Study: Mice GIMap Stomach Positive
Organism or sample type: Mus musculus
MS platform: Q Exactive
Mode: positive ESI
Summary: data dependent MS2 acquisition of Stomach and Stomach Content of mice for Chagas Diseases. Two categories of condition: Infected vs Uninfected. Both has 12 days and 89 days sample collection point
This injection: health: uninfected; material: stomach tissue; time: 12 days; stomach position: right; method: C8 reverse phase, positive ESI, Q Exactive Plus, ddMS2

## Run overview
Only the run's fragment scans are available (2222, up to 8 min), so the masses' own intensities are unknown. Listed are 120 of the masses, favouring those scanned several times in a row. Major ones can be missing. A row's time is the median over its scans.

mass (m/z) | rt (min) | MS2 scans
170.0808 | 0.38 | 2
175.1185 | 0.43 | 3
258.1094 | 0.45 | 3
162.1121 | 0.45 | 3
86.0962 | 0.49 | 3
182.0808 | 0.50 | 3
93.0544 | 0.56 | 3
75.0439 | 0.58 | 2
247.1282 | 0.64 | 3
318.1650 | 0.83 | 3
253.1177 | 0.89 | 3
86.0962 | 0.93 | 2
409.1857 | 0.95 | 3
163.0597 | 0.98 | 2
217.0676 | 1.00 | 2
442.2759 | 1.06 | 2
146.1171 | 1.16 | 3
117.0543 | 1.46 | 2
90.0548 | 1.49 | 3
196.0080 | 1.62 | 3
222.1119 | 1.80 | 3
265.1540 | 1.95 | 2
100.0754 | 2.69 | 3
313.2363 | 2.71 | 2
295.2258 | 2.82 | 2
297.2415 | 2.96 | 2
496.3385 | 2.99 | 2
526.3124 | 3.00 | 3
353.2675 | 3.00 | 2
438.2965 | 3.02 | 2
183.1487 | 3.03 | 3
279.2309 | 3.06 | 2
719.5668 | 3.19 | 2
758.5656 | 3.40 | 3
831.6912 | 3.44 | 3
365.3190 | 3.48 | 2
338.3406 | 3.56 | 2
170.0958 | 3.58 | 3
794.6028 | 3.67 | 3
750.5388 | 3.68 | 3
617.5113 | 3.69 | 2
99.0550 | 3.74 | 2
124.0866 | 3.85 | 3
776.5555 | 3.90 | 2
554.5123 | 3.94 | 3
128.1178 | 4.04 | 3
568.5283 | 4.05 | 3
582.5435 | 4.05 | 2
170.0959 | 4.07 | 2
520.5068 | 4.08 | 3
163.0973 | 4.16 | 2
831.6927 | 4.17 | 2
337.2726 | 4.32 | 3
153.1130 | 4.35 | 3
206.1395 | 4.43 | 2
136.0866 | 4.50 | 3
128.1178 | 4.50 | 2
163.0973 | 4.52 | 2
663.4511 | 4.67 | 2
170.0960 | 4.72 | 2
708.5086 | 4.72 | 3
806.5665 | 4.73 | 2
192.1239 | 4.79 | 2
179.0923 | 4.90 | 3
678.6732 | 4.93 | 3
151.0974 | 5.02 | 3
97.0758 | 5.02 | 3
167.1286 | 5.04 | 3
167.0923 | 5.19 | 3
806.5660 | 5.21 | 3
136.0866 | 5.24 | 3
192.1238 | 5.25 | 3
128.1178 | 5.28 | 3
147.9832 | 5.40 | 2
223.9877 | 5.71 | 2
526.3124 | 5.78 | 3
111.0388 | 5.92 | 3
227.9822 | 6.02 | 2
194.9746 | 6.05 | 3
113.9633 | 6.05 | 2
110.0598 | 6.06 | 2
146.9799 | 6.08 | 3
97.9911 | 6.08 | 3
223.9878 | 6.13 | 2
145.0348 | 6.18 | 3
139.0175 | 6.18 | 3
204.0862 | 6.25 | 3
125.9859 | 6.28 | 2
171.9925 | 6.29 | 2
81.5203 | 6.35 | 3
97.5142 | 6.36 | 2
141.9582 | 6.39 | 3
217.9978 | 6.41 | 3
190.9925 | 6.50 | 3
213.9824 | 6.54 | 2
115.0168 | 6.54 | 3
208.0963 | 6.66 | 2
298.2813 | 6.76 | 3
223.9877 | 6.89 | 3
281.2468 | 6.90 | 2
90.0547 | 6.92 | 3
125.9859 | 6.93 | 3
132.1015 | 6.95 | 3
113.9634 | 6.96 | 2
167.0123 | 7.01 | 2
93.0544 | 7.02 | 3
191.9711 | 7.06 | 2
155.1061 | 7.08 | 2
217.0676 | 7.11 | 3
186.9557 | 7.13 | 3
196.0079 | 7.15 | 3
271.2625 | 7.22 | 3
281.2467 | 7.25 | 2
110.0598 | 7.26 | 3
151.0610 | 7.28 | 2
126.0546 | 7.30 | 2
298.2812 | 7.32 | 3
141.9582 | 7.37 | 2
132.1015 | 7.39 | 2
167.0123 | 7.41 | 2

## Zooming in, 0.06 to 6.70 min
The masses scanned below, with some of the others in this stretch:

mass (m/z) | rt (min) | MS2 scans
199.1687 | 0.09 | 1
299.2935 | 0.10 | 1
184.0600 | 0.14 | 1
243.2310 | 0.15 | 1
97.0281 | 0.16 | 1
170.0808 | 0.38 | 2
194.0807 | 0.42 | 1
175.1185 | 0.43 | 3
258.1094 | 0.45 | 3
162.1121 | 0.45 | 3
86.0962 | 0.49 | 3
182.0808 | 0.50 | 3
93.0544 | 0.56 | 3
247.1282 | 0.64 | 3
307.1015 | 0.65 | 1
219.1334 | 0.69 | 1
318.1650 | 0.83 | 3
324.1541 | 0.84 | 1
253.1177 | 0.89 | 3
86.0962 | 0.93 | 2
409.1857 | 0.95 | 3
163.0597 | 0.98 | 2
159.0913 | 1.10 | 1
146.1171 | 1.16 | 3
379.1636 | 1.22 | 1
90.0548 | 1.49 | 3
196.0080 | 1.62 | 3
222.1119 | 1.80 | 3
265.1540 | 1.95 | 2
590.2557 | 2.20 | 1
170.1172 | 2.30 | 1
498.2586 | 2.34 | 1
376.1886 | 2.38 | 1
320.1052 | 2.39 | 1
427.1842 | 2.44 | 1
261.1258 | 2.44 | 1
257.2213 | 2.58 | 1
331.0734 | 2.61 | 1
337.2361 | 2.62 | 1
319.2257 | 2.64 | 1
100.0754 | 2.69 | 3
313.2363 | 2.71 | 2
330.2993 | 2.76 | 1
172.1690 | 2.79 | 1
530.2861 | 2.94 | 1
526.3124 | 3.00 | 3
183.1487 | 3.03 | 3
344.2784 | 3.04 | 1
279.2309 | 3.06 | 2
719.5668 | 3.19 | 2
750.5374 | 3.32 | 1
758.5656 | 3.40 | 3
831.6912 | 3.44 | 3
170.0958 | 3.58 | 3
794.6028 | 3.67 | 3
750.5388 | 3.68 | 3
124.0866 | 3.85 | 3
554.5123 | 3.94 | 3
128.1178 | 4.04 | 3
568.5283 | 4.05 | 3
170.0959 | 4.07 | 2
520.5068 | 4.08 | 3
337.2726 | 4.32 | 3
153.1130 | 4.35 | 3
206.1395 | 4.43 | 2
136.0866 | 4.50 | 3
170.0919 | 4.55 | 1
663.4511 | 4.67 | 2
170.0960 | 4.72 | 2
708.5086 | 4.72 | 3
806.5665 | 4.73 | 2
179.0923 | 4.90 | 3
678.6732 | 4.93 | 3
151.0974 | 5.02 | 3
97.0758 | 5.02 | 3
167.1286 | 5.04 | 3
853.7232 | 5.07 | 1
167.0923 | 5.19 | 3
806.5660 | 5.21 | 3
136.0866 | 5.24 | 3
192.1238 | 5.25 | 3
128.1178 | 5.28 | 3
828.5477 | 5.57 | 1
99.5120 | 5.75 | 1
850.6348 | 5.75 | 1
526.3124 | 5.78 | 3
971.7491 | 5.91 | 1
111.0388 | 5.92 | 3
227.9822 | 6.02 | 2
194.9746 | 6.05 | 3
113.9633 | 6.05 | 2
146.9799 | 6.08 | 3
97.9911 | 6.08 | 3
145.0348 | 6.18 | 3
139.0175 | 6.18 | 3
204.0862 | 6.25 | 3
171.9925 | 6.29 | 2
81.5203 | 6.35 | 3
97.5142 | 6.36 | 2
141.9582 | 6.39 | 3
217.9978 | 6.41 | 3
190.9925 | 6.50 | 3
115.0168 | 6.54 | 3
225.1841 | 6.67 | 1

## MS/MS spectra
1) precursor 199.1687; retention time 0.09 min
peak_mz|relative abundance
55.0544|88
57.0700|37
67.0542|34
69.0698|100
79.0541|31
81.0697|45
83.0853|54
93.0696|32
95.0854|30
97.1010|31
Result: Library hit: 12-Hydroxy lauric acid; C12H24O3; [M+H-H2O]+; O=C(O)CCCCCCCCCCCO. Could also be 3-hydroxylauric acid. (Organic acids and derivatives / Hydroxy acids and derivatives).
Peaks: 55.0544 = C4H7+ (loss of C8H16O2) | 57.0700 = C4H9+ (loss of C8H14O2) | 67.0542 = C5H7+ (loss of C7H16O2) | 69.0698 = C5H9+ (loss of C7H14O2) | 79.0541 = C6H7+ | 81.0697 = C6H9+ (loss of C6H14O2) | 83.0853 = C6H11+ (loss of C6H12O2) | 93.0696 = C7H9+ | 95.0854 = C7H11+ (loss of C5H12O2) | 97.1010 = C7H13+ (loss of C5H10O2)

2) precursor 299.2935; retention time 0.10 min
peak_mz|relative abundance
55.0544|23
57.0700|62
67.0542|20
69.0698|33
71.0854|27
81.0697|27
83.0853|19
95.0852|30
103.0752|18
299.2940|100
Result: Ion C19H39O2+, likely [M+H]+ of C19H38O2; structure open. Class: Fatty Acyls.
Peaks: 55.0544 = C4H7+ | 57.0700 = C4H9+ | 67.0542 = C5H7+ | 69.0698 = C5H9+ | 71.0854 = C5H11+ | 81.0697 = C6H9+ | 83.0853 = C6H11+ | 95.0852 = C7H11+ | 103.0752 = C5H11O2+ (loss of C14H28) | 299.2940 = precursor

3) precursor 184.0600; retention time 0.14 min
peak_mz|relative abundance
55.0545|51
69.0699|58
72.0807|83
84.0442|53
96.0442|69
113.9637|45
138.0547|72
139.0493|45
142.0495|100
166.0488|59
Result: The ion is C8H10NO4+.
Peaks: 55.0545 = C4H7+ (loss of C4H3NO4) | 69.0699 = C5H9+ (loss of C3HNO4) | 84.0442 = C4H6NO+ (loss of C4H4O3) | 96.0442 = C5H6NO+ (loss of C3H4O3) | 138.0547 = C7H8NO2+ (loss of CH2O2) | 142.0495 = C6H8NO3+ (loss of C2H2O) | 166.0488 = C8H8NO3+ (loss of H2O)
Chance of each structure for C8H9NO4 [M+H]+: 2-(N-vinylacetamide)-4-hydroxymethyl-3-ene-butyrolactone, CC(=O)NC=C1C=C(CO)OC1=O (0.07) | CC=C1OC2CC(=O)N2C1C(=O)O (0.04) | CC(=O)NC1=CC(O)C2OC2C1=O (0.04) | not listed (0.85)

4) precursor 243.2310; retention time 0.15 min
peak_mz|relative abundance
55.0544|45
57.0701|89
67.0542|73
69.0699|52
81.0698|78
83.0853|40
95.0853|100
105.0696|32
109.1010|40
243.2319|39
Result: Ion C15H31O2+; neutral C15H30O2, RDBE 1; structure open.
Peaks: 55.0544 = C4H7+ (loss of C11H24O2) | 57.0701 = C4H9+ (loss of C11H22O2) | 67.0542 = C5H7+ | 69.0699 = C5H9+ (loss of C10H22O2) | 81.0698 = C6H9+ | 83.0853 = C6H11+ (loss of C9H20O2) | 95.0853 = C7H11+ | 109.1010 = C8H13+ | 243.2319 = precursor

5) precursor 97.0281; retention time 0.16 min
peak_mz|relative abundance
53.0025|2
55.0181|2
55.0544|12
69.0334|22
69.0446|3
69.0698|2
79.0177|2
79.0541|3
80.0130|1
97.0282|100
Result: The ion is C5H5O2+. May be an in-source fragment.
Peaks: 53.0025 = C3HO+ (loss of C2H4O) | 55.0181 = C3H3O+ (loss of C2H2O) | 69.0334 = C4H5O+ (loss of CO) | 79.0177 = C5H3O+ (loss of H2O) | 97.0282 = precursor

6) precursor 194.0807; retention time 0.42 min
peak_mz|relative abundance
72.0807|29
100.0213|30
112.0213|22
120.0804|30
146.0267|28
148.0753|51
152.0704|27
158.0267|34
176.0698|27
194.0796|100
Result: The ion is C10H12NO3+.
Peaks: 120.0804 = C8H10N+ (loss of C2H2O3) | 148.0753 = C9H10NO+ (loss of CH2O2) | 152.0704 = C8H10NO2+ (loss of C2H2O) | 176.0698 = C10H10NO2+ (loss of H2O) | 194.0796 = precursor
Chance of each structure for C10H11NO3 [M+H]+: actarit, CC(=O)Nc1ccc(CC(=O)O)cc1 (0.21) | CC1OCCC2=C1C=NC(=O)C2C=O (0.03) | CC=C1C(=O)C=C2NCC(O)C3OC213 (in silico) (0.03) | not listed (0.73)

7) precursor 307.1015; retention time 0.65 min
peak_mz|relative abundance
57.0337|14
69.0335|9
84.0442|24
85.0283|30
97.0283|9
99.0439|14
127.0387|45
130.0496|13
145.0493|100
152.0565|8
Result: The ion is C12H19O9+.
Peaks: 57.0337 = C3H5O+ | 69.0335 = C4H5O+ | 85.0283 = C4H5O2+ | 97.0283 = C5H5O2+ | 99.0439 = C5H7O2+ | 127.0387 = C6H7O3+ (loss of C6H12O6) | 145.0493 = C6H9O4+ (loss of C6H10O5)

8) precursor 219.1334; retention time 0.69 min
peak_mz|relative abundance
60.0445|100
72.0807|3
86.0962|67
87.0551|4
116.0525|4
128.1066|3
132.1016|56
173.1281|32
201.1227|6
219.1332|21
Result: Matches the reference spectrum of Serylleucine. Formula C9H18N2O4, ion [M+H]+, structure C(C(C)C)C(NC(=O)C(N)CO)C(=O)O. A positional isomer or stereoisomer could give the same spectrum.
Peaks: 60.0445 = C2H6NO+ (loss of C7H13NO3) | 72.0807 = C4H10N+ (loss of C5H9NO4) | 86.0962 = C5H12N+ (loss of C4H7NO4) | 87.0551 = C3H7N2O+ (loss of C6H12O3) | 128.1066 = C7H14NO+ (loss of C2H5NO3) | 132.1016 = C6H14NO2+ (loss of C3H5NO2) | 173.1281 = C8H17N2O2+ (loss of CH2O2) | 201.1227 = C9H17N2O3+ (loss of H2O) | 219.1332 = precursor

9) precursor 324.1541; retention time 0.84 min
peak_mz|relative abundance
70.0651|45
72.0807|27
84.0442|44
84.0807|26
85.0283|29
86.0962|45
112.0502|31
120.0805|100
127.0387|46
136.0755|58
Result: Ion C15H22N3O5+, likely [M+H]+ of C15H21N3O5; structure open.
Peaks: 70.0651 = C4H8N+ | 72.0807 = C4H10N+ | 84.0442 = C4H6NO+ | 84.0807 = C5H10N+ | 85.0283 = C4H5O2+ | 86.0962 = C5H12N+ | 112.0502 = C4H6N3O+ | 120.0805 = C8H10N+ | 127.0387 = C6H7O3+ (loss of C9H15N3O2) | 136.0755 = C8H10NO+ (loss of C7H12N2O4)
Chance of each structure for C15H21N3O5 [M+H]+: Ala-Ser-Phe, CC(N)C(=O)NC(CO)C(=O)NC(Cc1ccccc1)C(=O)O (0.14) | Ala-Phe-Ser, CC(N)C(=O)NC(Cc1ccccc1)C(=O)NC(CO)C(=O)O (0.04) | Gly-Thr-Phe, CC(O)C(NC(=O)CN)C(=O)NC(Cc1ccccc1)C(=O)O (0.03) | Gly-Phe-Thr, CC(O)C(NC(=O)C(Cc1ccccc1)NC(=O)CN)C(=O)O (0.03) | Ser-Ala-Phe, CC(NC(=O)C(N)CO)C(=O)NC(Cc1ccccc1)C(=O)O (0.03) | not listed (0.73)

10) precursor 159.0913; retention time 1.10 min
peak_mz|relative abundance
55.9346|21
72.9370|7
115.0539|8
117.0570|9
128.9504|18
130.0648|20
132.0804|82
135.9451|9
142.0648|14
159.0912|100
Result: The ion is C10H11N2+.
Peaks: 115.0539 = C9H7+ (loss of CH4N2) | 117.0570 = C8H7N+• | 130.0648 = C9H8N+ (loss of CH3N) | 132.0804 = C9H10N+ (loss of HCN) | 142.0648 = C10H8N+ (loss of NH3) | 159.0912 = precursor
Chance of each structure for C10H12N2O [M+H-H2O]+: 2-amino-1-(1H-indol-3-yl)ethanol, NCC(O)c1c[nH]c2ccccc12 (0.11) | not listed (0.89)

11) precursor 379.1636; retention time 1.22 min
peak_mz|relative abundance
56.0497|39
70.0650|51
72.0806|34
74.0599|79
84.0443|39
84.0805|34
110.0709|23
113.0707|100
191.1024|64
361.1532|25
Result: Ion C14H27N4O6S+, likely [M+H]+ of C14H26N4O6S; structure open.
Peaks: 56.0497 = C3H6N+ | 70.0650 = C4H8N+ | 72.0806 = C4H10N+ | 74.0599 = C3H8NO+ | 84.0443 = C4H6NO+ | 84.0805 = C5H10N+ | 110.0709 = C5H8N3+ | 113.0707 = C5H9N2O+ | 191.1024 = C7H15N2O4+ (loss of C7H12N2O2S) | 361.1532 = C14H25N4O5S+ (loss of H2O)
Chance of each structure for C14H26N4O6S [M+H]+: CSCCC(NC(=O)CN)C(=O)NC(C(=O)NC(C)C(=O)O)C(C)O (in silico) (0.19) | not listed (0.81)

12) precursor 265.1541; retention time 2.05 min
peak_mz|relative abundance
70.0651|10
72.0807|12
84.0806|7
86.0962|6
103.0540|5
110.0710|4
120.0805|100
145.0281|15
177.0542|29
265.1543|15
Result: Level 3: C14H20N2O3 | [M+H]+ | Phenylalanylvaline or isomer | c1cccc(CC(N)C(=O)NC(C(=O)O)C(C)C)c1.
Peaks: 70.0651 = C4H8N+ (loss of C10H13NO3) | 72.0807 = C4H10N+ (loss of C10H11NO3) | 84.0806 = C5H10N+ (loss of C9H11NO3) | 86.0962 = C5H12N+ (loss of C9H9NO3) | 103.0540 = C8H7+ (loss of C6H14N2O3) | 120.0805 = C8H10N+ (loss of C6H11NO3) | 265.1543 = precursor

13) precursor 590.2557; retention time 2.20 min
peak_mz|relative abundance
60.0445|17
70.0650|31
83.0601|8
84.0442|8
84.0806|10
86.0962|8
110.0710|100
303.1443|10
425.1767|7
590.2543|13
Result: Ion C26H36N7O9+, likely [M+H]+ of C26H35N7O9; structure open.
Peaks: 60.0445 = C2H6NO+ | 70.0650 = C4H8N+ | 83.0601 = C4H7N2+ | 84.0442 = C4H6NO+ | 84.0806 = C5H10N+ | 86.0962 = C5H12N+ | 110.0710 = C5H8N3+ | 303.1443 = C15H19N4O3+ | 425.1767 = C17H25N6O7+ (loss of C9H11NO2) | 590.2543 = precursor
Chance of each structure for C26H35N7O9 [M+H]+: CC(NC(=O)C(NC(=O)C(N)CC(=O)O)C(C)O)C(=O)NC(Cc1cnc[nH]1)C(=O)NC(Cc1ccccc1)C(=O)O (in silico) (0.04) | CC(NC(=O)C(CCC(=O)O)NC(=O)C(N)CO)C(=O)NC(Cc1cnc[nH]1)C(=O)NC(Cc1ccccc1)C(=O)O (in silico) (0.03) | CC(NC(=O)C(CO)NC(=O)C(N)CCC(=O)O)C(=O)NC(Cc1cnc[nH]1)C(=O)NC(Cc1ccccc1)C(=O)O (in silico) (0.03) | not listed (0.90)

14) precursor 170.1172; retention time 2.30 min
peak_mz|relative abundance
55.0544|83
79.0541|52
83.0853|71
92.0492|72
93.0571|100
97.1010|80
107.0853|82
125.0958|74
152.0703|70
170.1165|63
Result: Ion C9H16NO2+, likely [M+H]+ of C9H15NO2; structure open.
Peaks: 55.0544 = C4H7+ (loss of C5H9NO2) | 79.0541 = C6H7+ (loss of C3H9NO2) | 83.0853 = C6H11+ (loss of C3H5NO2) | 92.0492 = C6H6N+ | 93.0571 = C6H7N+• | 97.1010 = C7H13+ (loss of C2H3NO2) | 107.0853 = C8H11+ (loss of CH5NO2) | 125.0958 = C8H13O+ (loss of CH3NO) | 170.1165 = precursor

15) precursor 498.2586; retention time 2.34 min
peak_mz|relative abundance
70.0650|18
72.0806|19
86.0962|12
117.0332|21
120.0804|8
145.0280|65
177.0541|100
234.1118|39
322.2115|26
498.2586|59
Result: [M+H]+ of C27H35N3O6: Di-feruloyl-spermidine, COc1cc(C=CC(=O)NCCCCNCCCNC(=O)C=Cc2ccc(O)c(OC)c2)ccc1O, or an isomer much like it.
Peaks: 70.0650 = C4H8N+ | 72.0806 = C4H10N+ | 86.0962 = C5H12N+ | 117.0332 = C8H5O+ | 120.0804 = C8H10N+ | 145.0280 = C9H5O2+ | 177.0541 = C10H9O3+ | 234.1118 = C13H16NO3+ | 322.2115 = C17H28N3O3+ (loss of C10H8O3) | 498.2586 = precursor
Chance of each structure for C27H35N3O6 [M+H]+: Di-feruloyl-spermidine, COc1cc(C=CC(=O)NCCCCNCCCNC(=O)C=Cc2ccc(O)c(OC)c2)ccc1O (0.38) | COc1cc(C=CC(=O)NCCCN(CCCCN)C(=O)C=Cc2ccc(O)c(OC)c2)ccc1O (0.14) | COc1cc(C=CC(=O)NCCCCN(CCCN)C(=O)C=Cc2ccc(O)c(OC)c2)ccc1O (0.10) | not listed (0.38)

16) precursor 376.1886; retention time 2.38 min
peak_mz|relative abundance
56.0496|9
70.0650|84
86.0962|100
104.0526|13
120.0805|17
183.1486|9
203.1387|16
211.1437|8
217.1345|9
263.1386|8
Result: Ion C16H30N3O5S+, likely [M+H]+ of C16H29N3O5S; structure open.
Peaks: 56.0496 = C3H6N+ | 70.0650 = C4H8N+ | 86.0962 = C5H12N+ | 104.0526 = C4H10NS+ | 120.0805 = C8H10N+ | 183.1486 = C10H19N2O+ (loss of C6H11NO4S) | 203.1387 = C9H19N2O3+ (loss of C7H11NO2S) | 211.1437 = C11H19N2O2+ (loss of C5H11NO3S) | 263.1386 = C14H19N2O3+
Chance of each structure for C16H29N3O5S [M+H]+: CCC(C)C(NC(=O)C(CCSC)NC(C)=O)C(=O)NC(C)C(=O)O (in silico) (0.17) | not listed (0.83)

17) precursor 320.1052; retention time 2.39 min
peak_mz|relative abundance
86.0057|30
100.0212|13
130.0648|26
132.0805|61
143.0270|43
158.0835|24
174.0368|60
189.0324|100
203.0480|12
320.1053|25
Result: Ion C15H18N3O3S+, likely [M+H]+ of C15H17N3O3S; structure open. Class: Carboxylic acids and derivatives.
Peaks: 86.0057 = C3H4NS+ | 100.0212 = C4H6NS+ | 130.0648 = C9H8N+ (loss of C6H10N2O3S) | 132.0805 = C9H10N+ (loss of C6H8N2O3S) | 143.0270 = C5H7N2OS+ (loss of C10H11NO2) | 158.0835 = C10H10N2+• | 174.0368 = C10H8NS+ (loss of C5H10N2O3) | 203.0480 = C7H11N2O3S+ (loss of C8H7N) | 320.1053 = precursor
Chance of each structure for C15H17N3O3S [M+H]+: O=C(O)CNC(=O)C1CSC(Cc2c[nH]c3ccccc23)N1 (in silico) (0.22) | not listed (0.78)

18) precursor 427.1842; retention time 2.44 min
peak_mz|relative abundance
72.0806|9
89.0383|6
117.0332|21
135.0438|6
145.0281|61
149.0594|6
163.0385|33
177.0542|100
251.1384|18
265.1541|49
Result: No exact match. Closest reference: Feruloylputrescine, COc1cc(C=CC(=O)NCCCCN)ccc1O ([M+H]+ 265.1547), shifted by +162.0317 (+C9H6O3). So [M+H]+ of C23H26N2O6. The formula is firmer than the structure.
Peaks: 72.0806 = C4H10N+ | 89.0383 = C7H5+ | 117.0332 = C8H5O+ | 135.0438 = C8H7O2+ | 145.0281 = C9H5O2+ | 149.0594 = C9H9O2+ | 177.0542 = C10H9O3+ | 251.1384 = C13H19N2O3+ (loss of C10H8O3) | 265.1541 = C14H21N2O3+ (loss of C9H6O3)

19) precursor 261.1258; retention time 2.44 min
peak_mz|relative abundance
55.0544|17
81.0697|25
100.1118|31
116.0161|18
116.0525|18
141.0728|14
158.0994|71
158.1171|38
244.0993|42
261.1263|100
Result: The ion is C11H21N2O3S+.
Peaks: 55.0544 = C4H7+ | 81.0697 = C6H9+ (loss of C5H12N2O3S) | 100.1118 = C6H14N+ (loss of C5H7NO3S) | 116.0161 = C4H6NOS+ (loss of C7H15NO2) | 116.0525 = C5H10NS+ (loss of C6H11NO3) | 141.0728 = C8H13S+ (loss of C3H8N2O3) | 158.0994 = C8H16NS+ (loss of C3H5NO3) | 158.1171 = C8H16NO2+ (loss of C3H5NOS) | 244.0993 = C11H18NO3S+ (loss of NH3) | 261.1263 = precursor

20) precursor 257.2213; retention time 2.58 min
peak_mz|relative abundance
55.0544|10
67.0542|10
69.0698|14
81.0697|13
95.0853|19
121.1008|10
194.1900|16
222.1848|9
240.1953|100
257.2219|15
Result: Ion C14H29N2O2+, likely [M+H]+ of C14H28N2O2; structure open. Class: Fatty Acyls.
Peaks: 55.0544 = C4H7+ | 67.0542 = C5H7+ (loss of C9H22N2O2) | 69.0698 = C5H9+ (loss of C9H20N2O2) | 81.0697 = C6H9+ (loss of C8H20N2O2) | 95.0853 = C7H11+ (loss of C7H18N2O2) | 121.1008 = C9H13+ | 194.1900 = C13H24N+ (loss of CH5NO2) | 222.1848 = C14H24NO+ (loss of H2O + NH3) | 240.1953 = C14H26NO2+ (loss of NH3) | 257.2219 = precursor
Chance of each structure: tetradecanediamide, NC(=O)CCCCCCCCCCCCC(N)=O as [M+H]+ (0.44) | 13-cyanotridecanoic acid, N#CCCCCCCCCCCCCC(=O)O as [M+NH4]+ (0.07) | not listed (0.49)

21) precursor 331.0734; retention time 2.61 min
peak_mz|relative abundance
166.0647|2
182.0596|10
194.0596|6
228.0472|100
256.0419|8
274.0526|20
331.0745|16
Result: Ion C16H15N2O4S+; neutral C16H14N2O4S, RDBE 11; structure open.
Peaks: 182.0596 = C12H8NO+ (loss of C4H7NO3S) | 194.0596 = C13H8NO+ (loss of C3H7NO3S) | 228.0472 = C13H10NOS+ (loss of C3H5NO3) | 256.0419 = C14H10NO2S+ (loss of C2H5NO2) | 274.0526 = C14H12NO3S+ (loss of C2H3NO) | 331.0745 = precursor

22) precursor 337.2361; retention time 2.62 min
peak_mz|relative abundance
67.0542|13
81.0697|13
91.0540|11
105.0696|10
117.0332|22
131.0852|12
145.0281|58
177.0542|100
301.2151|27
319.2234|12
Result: The ion is C20H33O4+.
Peaks: 67.0542 = C5H7+ | 81.0697 = C6H9+ | 91.0540 = C7H7+ | 105.0696 = C8H9+ | 117.0332 = C8H5O+ | 131.0852 = C10H11+ | 145.0281 = C9H5O2+ | 177.0542 = C10H9O3+ | 301.2151 = C20H29O2+ (loss of 2 H2O)

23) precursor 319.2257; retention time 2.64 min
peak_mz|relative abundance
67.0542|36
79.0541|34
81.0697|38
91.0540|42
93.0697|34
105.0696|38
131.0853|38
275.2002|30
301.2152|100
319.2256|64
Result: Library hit: PGB1; C20H32O4; [M+H-H2O]+; CCCCCC(O)C=CC1=C(CCCCCCC(=O)O)C(=O)CC1. Alternative with the same formula: Prostaglandin A1 (CCCCCC(O)C=CC1C=CC(=O)C1CCCCCCC(=O)O).
Peaks: 67.0542 = C5H7+ | 79.0541 = C6H7+ | 81.0697 = C6H9+ | 91.0540 = C7H7+ | 93.0697 = C7H9+ | 105.0696 = C8H9+ | 131.0853 = C10H11+ (loss of C10H20O3) | 275.2002 = C18H27O2+ (loss of C2H4O) | 301.2152 = C20H29O2+ (loss of H2O) | 319.2256 = precursor

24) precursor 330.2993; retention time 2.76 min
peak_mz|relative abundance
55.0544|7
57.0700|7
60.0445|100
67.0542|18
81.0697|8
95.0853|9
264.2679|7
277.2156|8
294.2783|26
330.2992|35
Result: The ion is C19H40NO3+.
Peaks: 55.0544 = C4H7+ | 57.0700 = C4H9+ | 60.0445 = C2H6NO+ | 67.0542 = C5H7+ | 81.0697 = C6H9+ | 95.0853 = C7H11+ | 264.2679 = C18H34N+ | 294.2783 = C19H36NO+ (loss of 2 H2O) | 330.2992 = precursor

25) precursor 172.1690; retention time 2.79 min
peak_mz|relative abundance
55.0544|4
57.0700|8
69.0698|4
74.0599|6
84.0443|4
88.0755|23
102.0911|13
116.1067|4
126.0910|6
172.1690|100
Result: Ion C10H22NO+, likely [M+H]+ of C10H21NO; structure open.
Peaks: 55.0544 = C4H7+ (loss of C6H15NO) | 57.0700 = C4H9+ (loss of C6H13NO) | 69.0698 = C5H9+ (loss of C5H13NO) | 74.0599 = C3H8NO+ (loss of C7H14) | 88.0755 = C4H10NO+ (loss of C6H12) | 102.0911 = C5H12NO+ (loss of C5H10) | 116.1067 = C6H14NO+ (loss of C4H8) | 172.1690 = precursor
Chance of each structure for C10H21NO [M+H]+: Decanamide, CCCCCCCCCC(N)=O (0.45) | not listed (0.55)

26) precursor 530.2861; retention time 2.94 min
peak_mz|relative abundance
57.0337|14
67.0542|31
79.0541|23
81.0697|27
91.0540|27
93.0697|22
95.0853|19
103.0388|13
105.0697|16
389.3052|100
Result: Ion formula probably C26H45NO8P+.
Peaks: 57.0337 = C3H5O+ | 67.0542 = C5H7+ | 79.0541 = C6H7+ | 81.0697 = C6H9+ | 91.0540 = C7H7+ | 93.0697 = C7H9+ | 95.0853 = C7H11+ | 103.0388 = C4H7O3+ | 105.0697 = C8H9+ | 389.3052 = C25H41O3+ (loss of CH4NO5P)

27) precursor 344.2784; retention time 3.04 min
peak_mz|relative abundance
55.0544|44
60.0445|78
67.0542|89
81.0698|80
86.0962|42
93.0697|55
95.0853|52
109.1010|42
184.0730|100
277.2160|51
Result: By mass alone: 109.1010 C8H13+, 95.0853 C7H11+, 93.0697 C7H9+, 86.0962 C5H12N+, 81.0698 C6H9+, 67.0542 C5H7+, 60.0445 C2H6NO+, 55.0544 C4H7+.

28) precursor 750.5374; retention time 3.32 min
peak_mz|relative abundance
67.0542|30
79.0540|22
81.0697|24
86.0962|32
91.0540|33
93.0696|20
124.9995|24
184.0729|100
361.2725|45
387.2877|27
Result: Ion formula probably C43H77NO7P+. A better scan would help confirm this.
Peaks: 67.0542 = C5H7+ | 79.0540 = C6H7+ | 81.0697 = C6H9+ | 86.0962 = C5H12N+ | 91.0540 = C7H7+ | 93.0696 = C7H9+ | 124.9995 = C2H6O4P+ | 184.0729 = C5H15NO4P+ | 361.2725 = C23H37O3+ | 387.2877 = C25H39O3+

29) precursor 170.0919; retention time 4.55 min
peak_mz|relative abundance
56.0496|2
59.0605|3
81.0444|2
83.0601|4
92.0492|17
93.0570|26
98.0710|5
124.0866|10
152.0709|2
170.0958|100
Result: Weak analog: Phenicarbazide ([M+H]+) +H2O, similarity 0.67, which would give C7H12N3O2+. Tentative formulas, best first: C7H12N3O2+ 0.86. The first would be C7H11N3O2 as [M+H]+. Under C7H12N3O2+: fragment formulas: 124.0866 C6H10N3+, 98.0710 C4H8N3+, 92.0492 C6H6N+, 83.0601 C4H7N2+, 81.0444 C4H5N2+, 59.0605 C2H7N2+, 56.0496 C3H6N+. Losses from the precursor: CH2O2 to 124.0866.

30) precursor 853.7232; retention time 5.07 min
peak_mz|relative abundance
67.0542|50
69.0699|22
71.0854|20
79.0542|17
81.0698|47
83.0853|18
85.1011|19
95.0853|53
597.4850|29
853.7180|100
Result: By mass alone: 95.0853 C7H11+, 85.1011 C6H13+, 83.0853 C6H11+, 81.0698 C6H9+, 79.0542 C6H7+, 71.0854 C5H11+, 69.0699 C5H9+, 67.0542 C5H7+.

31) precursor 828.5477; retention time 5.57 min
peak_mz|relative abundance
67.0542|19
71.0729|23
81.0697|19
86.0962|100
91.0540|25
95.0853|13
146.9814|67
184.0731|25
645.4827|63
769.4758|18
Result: Ion C46H80NNaO8P+, likely [M+Na]+ of C46H80NO8P; structure open. Class: Glycerophospholipids.
Peaks: 67.0542 = C5H7+ | 81.0697 = C6H9+ | 86.0962 = C5H12N+ | 91.0540 = C7H7+ | 95.0853 = C7H11+ | 146.9814 = C2H5NaO4P+ | 769.4758 = C43H71NaO8P+ (loss of C3H9N)

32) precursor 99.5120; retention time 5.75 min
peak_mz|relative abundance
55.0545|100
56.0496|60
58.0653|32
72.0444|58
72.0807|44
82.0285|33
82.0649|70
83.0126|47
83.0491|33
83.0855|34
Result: No annotation.

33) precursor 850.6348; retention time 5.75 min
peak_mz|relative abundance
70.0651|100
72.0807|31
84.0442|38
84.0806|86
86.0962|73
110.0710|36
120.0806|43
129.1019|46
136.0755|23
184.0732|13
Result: By mass alone: 136.0755 C8H10NO+, 129.1019 C6H13N2O+, 120.0806 C8H10N+, 110.0710 C5H8N3+, 86.0962 C5H12N+, 84.0806 C5H10N+, 84.0442 C4H6NO+, 72.0807 C4H10N+, 70.0651 C4H8N+. Often a marker: 136.0755 (tyrosine immonium), 120.0806 (phenylalanine immonium), 110.0710 (histidine immonium); isomers are possible.

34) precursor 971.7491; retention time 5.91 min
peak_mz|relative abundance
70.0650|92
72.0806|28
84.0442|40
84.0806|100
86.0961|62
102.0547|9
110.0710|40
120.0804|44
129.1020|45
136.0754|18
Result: By mass alone: 136.0754 C8H10NO+, 129.1020 C6H13N2O+, 120.0804 C8H10N+, 110.0710 C5H8N3+, 102.0547 C4H8NO2+, 86.0961 C5H12N+, 84.0806 C5H10N+, 84.0442 C4H6NO+, 72.0806 C4H10N+, 70.0650 C4H8N+. Often a marker: 136.0754 (tyrosine immonium), 120.0804 (phenylalanine immonium), 110.0710 (histidine immonium); isomers are possible.

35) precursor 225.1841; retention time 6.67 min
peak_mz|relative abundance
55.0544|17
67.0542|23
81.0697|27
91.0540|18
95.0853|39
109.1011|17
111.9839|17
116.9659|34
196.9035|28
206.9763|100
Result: Ion formula probably C14H25O2+.

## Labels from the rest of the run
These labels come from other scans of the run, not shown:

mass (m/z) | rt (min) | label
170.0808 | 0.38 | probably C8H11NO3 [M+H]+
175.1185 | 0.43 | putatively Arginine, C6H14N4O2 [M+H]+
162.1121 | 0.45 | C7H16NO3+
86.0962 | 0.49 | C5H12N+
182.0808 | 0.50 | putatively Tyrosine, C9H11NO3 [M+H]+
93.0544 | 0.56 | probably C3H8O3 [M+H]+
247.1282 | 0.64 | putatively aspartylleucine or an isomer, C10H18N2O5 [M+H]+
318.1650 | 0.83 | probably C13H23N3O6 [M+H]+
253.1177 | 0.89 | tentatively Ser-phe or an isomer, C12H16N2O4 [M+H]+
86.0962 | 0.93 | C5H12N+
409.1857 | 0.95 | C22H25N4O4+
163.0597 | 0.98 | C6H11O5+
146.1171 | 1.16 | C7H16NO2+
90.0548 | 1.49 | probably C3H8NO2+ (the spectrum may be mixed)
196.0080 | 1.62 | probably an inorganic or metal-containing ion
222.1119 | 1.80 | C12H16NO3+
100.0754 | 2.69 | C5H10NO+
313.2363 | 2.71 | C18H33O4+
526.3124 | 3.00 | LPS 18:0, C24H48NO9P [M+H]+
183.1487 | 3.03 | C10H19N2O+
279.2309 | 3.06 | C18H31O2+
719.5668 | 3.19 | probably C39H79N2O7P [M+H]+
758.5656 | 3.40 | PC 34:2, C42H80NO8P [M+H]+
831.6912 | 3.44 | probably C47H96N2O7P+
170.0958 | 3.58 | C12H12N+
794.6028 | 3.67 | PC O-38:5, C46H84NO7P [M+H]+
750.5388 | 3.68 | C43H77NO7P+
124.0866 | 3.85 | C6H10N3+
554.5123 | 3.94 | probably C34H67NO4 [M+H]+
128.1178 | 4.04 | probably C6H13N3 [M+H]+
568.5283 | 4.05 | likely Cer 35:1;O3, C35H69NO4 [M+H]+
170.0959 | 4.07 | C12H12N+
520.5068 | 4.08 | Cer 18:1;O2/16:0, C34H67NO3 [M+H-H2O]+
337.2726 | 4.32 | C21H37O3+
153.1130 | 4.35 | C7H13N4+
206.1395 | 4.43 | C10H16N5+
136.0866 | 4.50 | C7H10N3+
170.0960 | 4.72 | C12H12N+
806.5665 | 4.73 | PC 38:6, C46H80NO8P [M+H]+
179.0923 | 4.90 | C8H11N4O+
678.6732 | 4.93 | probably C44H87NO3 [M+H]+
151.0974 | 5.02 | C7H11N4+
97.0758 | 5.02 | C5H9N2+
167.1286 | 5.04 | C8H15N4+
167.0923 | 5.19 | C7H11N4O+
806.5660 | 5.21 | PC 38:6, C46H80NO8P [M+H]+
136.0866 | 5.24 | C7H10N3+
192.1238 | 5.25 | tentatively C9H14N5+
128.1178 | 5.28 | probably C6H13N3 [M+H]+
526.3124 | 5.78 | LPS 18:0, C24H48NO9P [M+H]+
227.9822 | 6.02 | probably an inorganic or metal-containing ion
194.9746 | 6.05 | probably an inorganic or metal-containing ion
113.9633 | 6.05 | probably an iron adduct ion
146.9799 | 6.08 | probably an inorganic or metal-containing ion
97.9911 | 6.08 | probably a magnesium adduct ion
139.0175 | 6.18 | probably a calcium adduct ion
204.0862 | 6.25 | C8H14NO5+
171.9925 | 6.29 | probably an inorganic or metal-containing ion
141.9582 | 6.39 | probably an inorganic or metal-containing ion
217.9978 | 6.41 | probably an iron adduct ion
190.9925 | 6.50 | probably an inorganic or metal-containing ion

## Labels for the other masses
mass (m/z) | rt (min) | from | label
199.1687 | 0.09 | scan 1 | putatively 12-Hydroxy lauric acid or an isomer, C12H24O3 [M+H-H2O]+
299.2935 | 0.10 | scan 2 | probably C19H38O2 [M+H]+
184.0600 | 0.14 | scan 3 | C8H10NO4+
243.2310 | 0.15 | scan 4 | C15H31O2+
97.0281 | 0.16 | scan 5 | C5H5O2+
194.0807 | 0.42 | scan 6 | C10H12NO3+
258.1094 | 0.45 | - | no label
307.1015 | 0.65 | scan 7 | C12H19O9+
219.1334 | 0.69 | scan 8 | putatively Serylleucine or an isomer, C9H18N2O4 [M+H]+
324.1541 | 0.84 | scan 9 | probably C15H21N3O5 [M+H]+
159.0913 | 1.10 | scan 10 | C10H11N2+
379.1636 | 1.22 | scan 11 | probably C14H26N4O6S [M+H]+
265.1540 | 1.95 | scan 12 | tentatively Phenylalanylvaline or an isomer, C14H20N2O3 [M+H]+
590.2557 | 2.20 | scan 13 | probably C26H35N7O9 [M+H]+
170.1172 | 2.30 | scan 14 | probably C9H15NO2 [M+H]+
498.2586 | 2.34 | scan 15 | Di-feruloyl-spermidine or an isomer, C27H35N3O6 [M+H]+
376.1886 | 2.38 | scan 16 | probably C16H29N3O5S [M+H]+
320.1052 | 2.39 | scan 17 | probably C15H17N3O3S [M+H]+
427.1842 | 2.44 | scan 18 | probably C23H26N2O6 [M+H]+
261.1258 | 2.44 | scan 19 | C11H21N2O3S+
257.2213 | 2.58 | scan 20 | probably C14H28N2O2 [M+H]+
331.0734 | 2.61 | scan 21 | C16H15N2O4S+
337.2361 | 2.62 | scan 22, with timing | probably [M+H]+ of the molecule that gives 319.2257 (putatively PGB1 or an isomer)
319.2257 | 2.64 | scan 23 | putatively PGB1 or an isomer, C20H32O4 [M+H-H2O]+
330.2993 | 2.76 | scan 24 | C19H40NO3+
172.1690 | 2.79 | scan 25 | probably C10H21NO [M+H]+
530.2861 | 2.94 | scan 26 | tentatively C26H45NO8P+
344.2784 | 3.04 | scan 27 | no label
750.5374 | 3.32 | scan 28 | tentatively C43H77NO7P+
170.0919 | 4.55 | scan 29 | no label
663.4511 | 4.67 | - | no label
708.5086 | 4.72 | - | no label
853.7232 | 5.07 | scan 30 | no label
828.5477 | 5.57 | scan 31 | probably C46H80NO8P [M+Na]+
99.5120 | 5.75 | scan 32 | no label
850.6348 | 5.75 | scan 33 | no label
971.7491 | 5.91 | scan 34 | no label
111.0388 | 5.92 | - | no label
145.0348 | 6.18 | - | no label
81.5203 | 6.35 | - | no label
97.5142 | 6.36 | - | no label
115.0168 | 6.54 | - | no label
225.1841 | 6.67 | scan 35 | tentatively C14H25O2+

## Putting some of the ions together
- At 2.64 min, 2 masses probably come from one molecule, putatively PGB1 or an isomer (C20H32O4): 319.2257 [M+H-H2O]+ and 337.2361 [M+H]+.